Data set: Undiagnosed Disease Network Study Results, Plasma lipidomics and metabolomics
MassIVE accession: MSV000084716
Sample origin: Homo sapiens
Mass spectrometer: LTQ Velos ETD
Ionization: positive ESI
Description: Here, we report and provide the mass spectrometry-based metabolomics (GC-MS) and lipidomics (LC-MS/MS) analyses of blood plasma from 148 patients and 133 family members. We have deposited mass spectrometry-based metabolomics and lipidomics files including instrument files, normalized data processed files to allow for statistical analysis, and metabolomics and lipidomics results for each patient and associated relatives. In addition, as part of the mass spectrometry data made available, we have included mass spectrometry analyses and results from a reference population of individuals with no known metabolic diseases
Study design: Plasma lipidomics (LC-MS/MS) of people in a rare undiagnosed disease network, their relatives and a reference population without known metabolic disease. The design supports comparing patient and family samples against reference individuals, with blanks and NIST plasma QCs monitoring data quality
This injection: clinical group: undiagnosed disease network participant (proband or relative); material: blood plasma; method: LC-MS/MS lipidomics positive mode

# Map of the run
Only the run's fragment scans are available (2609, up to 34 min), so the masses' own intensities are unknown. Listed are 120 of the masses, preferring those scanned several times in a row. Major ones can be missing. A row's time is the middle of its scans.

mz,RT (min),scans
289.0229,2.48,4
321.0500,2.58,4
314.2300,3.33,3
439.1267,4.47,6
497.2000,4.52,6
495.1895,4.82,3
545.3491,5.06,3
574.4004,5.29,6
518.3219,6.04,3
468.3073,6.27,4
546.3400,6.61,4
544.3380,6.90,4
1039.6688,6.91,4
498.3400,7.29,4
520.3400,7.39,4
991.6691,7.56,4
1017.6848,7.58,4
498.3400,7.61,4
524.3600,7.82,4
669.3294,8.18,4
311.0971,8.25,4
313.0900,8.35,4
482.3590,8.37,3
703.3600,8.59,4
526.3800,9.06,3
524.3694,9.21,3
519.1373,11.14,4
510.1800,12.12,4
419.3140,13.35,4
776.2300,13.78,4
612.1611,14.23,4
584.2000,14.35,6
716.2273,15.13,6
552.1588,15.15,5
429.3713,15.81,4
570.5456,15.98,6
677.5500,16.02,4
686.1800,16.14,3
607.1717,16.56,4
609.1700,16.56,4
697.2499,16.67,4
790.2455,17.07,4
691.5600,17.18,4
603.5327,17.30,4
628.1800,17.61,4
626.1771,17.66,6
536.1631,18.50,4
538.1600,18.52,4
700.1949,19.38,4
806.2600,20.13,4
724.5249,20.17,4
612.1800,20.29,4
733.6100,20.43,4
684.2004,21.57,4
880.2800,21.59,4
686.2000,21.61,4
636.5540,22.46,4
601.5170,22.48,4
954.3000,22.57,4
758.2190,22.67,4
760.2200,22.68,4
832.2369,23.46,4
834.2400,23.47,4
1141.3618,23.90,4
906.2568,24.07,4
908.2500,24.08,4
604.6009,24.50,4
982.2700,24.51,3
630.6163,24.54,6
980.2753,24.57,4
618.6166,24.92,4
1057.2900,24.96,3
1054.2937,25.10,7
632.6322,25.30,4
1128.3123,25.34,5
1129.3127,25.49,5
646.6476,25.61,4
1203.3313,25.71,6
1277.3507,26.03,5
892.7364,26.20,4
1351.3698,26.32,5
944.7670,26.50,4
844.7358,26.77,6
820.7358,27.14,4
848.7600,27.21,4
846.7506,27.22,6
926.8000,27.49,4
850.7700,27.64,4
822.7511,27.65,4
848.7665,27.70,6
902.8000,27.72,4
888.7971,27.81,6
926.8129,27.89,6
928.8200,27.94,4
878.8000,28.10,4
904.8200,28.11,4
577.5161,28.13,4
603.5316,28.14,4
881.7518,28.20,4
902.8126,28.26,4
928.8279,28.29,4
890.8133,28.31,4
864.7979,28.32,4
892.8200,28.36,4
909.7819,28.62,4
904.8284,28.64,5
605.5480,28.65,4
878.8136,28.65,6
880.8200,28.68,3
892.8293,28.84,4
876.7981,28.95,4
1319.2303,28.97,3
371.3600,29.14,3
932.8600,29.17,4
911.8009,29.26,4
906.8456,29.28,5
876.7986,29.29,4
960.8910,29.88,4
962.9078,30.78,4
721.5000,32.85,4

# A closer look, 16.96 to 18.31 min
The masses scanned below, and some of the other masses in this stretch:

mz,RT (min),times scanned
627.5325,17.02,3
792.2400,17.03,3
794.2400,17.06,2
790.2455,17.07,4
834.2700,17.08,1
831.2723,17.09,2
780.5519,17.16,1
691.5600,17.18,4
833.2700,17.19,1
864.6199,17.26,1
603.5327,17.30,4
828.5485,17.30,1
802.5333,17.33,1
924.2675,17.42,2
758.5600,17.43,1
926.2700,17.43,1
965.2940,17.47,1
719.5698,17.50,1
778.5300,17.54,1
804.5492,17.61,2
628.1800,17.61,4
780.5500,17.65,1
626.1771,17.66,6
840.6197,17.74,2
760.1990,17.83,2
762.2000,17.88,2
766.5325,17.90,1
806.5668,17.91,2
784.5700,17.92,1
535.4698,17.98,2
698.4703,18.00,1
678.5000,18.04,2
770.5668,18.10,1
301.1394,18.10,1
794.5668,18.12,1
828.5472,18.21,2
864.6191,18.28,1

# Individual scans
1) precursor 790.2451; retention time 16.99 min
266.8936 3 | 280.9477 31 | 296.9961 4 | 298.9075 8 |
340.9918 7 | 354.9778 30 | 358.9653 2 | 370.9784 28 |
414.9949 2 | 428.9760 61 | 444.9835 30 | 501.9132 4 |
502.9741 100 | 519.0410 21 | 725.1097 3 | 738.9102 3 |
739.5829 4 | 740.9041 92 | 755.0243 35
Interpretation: Likely siloxane background ion. A better scan would help confirm this.

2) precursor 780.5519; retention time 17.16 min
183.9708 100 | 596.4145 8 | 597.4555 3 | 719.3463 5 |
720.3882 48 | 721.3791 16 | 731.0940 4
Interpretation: Best ion formula, uncertain: C44H79NO8P+. Some main peaks are unassigned, so the spectrum may be mixed.

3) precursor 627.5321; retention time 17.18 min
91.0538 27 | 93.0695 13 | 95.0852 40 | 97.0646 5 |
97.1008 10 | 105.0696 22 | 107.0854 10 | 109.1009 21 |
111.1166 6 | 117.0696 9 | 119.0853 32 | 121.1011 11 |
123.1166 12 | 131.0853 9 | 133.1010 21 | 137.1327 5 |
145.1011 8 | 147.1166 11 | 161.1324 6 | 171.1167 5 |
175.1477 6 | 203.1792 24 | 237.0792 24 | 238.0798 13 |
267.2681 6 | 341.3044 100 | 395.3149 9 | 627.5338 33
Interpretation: Best ion formula, uncertain: C41H71O4+.
Assigned peaks: 627.5338 C41H71O4+ (precursor) | 395.3149 C24H43O4+ | 341.3044 C21H41O3+ | 267.2681 C18H35O+ | 203.1792 C15H23+ | 175.1477 C13H19+ | 171.1167 C13H15+ | 161.1324 C12H17+ | 147.1166 C11H15+ | 145.1011 C11H13+ | 137.1327 C10H17+ | 133.1010 C10H13+ | 131.0853 C10H11+ | 123.1166 C9H15+ | 121.1011 C9H13+ | 119.0853 C9H11+ | 117.0696 C9H9+ | 111.1166 C8H15+ | 109.1009 C8H13+ | 107.0854 C8H11+ | 105.0696 C8H9+ | 97.1008 C7H13+ | 97.0646 C6H9O+ | 95.0852 C7H11+ | 93.0695 C7H9+ | 91.0538 C7H7+

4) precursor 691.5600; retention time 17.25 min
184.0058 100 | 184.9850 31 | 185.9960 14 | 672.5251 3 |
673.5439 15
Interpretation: Likely inorganic or metal-containing ion. A better scan would help confirm this.

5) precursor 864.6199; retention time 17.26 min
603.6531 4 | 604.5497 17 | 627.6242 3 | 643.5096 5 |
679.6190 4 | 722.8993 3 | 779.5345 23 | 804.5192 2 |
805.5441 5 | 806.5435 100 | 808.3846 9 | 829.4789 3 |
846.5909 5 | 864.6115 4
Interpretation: Best ion formula, uncertain: C46H90NO11S+. A better scan would help confirm this.
Assigned peaks: 864.6115 C46H90NO11S+ (precursor) | 806.5435 C42H80NO11S+ loss of C4H10

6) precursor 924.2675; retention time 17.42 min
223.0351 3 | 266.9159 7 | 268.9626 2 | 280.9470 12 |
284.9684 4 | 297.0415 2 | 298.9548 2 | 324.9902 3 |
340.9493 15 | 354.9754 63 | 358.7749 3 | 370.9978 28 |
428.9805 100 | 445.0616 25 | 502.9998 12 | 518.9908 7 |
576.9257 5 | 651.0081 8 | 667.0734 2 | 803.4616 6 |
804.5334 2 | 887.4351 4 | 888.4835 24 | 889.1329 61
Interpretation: Likely siloxane background ion. A better scan would help confirm this.

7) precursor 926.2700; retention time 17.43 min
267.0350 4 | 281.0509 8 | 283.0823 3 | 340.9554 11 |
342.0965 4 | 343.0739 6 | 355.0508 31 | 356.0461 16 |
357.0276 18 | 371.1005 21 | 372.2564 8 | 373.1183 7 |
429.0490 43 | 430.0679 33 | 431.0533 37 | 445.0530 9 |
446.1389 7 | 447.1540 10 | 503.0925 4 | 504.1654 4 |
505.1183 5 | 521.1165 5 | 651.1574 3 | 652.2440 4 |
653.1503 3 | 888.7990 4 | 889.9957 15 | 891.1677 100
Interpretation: Likely siloxane background ion. A better scan would help confirm this.

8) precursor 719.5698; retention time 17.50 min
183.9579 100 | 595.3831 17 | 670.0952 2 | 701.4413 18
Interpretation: Best ion formula, uncertain: C39H80N2O7P+. A better scan would help confirm this. Some main peaks are unassigned, so the spectrum may be mixed.

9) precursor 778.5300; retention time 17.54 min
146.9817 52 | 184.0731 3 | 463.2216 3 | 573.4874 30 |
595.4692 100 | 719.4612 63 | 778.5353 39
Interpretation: Best ion formula, uncertain: C42H78NNaO8P+. Class: Glycerophospholipids.
Assigned peaks: 778.5353 C42H78NNaO8P+ (precursor) | 719.4612 C39H69NaO8P+ loss of C3H9N | 573.4874 C37H65O4+ | 146.9817 C2H5NaO4P+

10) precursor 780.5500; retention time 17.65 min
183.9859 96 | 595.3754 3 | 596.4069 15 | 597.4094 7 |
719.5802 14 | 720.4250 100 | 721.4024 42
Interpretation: Best ion formula, uncertain: C44H79NO8P+. Some main peaks are unassigned, so the spectrum may be mixed.

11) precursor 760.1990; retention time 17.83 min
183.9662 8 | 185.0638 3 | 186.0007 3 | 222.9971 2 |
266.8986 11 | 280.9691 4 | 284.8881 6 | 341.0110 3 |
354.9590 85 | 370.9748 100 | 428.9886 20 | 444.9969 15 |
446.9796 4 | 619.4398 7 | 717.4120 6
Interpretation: Likely siloxane background ion. A better scan would help confirm this.

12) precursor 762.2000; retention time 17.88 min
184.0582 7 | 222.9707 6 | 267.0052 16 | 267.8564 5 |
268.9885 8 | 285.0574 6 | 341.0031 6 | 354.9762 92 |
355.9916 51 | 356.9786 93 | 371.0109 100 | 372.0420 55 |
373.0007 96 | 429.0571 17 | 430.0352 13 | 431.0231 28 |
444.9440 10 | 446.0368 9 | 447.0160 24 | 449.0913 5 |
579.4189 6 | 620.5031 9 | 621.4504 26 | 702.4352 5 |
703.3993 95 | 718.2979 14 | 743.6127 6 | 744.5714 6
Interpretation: Likely siloxane background ion. A better scan would help confirm this.

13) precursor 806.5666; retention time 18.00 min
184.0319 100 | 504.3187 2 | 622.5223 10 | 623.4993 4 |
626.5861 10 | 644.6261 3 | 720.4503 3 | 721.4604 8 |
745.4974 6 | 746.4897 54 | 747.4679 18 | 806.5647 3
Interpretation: Best ion formula, uncertain: C46H81NO8P+. A better scan would help confirm this.

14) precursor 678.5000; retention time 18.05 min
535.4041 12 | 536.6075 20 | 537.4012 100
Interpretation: Likely inorganic or metal-containing ion. A better scan would help confirm this.

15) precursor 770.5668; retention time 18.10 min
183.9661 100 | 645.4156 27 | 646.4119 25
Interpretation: Best ion formula, uncertain: C43H81NO8P+. A better scan would help confirm this. Some main peaks are unassigned, so the spectrum may be mixed.

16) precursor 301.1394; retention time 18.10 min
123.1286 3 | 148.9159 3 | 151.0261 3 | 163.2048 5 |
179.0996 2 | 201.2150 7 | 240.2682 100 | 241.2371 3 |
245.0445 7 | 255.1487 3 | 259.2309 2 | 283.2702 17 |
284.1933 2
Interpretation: Composition C16H22NaO4+; not identified further. Another ion of the same compound would help confirm this.

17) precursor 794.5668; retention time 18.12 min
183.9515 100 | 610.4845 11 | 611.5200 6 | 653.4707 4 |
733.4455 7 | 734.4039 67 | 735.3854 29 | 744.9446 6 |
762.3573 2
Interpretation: Best ion formula, uncertain: C45H81NO8P+. A better scan would help confirm this. Some main peaks are unassigned, so the spectrum may be mixed.

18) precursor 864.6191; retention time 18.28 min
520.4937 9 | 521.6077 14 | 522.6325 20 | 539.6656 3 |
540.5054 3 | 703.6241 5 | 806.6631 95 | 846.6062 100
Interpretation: Best ion formula, uncertain: C46H88NO13+. What was isolated is the M+2 isotope of that ion.

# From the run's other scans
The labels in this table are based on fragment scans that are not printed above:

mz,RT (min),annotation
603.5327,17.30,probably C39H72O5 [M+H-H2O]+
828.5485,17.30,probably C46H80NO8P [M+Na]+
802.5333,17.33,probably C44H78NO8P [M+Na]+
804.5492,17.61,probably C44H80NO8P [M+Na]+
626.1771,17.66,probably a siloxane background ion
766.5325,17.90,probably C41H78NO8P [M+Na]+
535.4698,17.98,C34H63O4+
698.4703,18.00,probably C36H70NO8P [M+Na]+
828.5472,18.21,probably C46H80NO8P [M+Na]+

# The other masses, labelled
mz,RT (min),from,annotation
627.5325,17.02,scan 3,tentatively C41H71O4+
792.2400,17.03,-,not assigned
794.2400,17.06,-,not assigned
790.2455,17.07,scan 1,probably a siloxane background ion
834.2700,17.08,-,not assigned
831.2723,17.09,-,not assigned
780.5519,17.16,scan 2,tentatively C44H79NO8P+ (the spectrum may be mixed)
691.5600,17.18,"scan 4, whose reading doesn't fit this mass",not assigned
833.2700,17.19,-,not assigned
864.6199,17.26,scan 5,tentatively C46H90NO11S+
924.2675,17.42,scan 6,probably a siloxane background ion
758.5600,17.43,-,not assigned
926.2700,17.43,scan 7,probably a siloxane background ion
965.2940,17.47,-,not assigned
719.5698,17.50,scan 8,tentatively C39H80N2O7P+ (the spectrum may be mixed)
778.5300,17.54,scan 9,tentatively C42H78NNaO8P+
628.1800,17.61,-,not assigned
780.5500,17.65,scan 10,tentatively C44H79NO8P+ (the spectrum may be mixed)
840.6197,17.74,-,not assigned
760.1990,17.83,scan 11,probably a siloxane background ion
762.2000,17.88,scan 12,probably a siloxane background ion
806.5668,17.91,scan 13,tentatively C46H81NO8P+
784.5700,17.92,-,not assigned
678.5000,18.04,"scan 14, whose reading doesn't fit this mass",not assigned
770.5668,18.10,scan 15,tentatively C43H81NO8P+ (the spectrum may be mixed)
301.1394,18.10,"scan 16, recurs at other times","probably C16H22NaO4+ (perhaps background, or a peak's tail)"
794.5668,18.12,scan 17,tentatively C45H81NO8P+ (the spectrum may be mixed)
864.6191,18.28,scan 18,perhaps an isotope peak of C46H88NO13+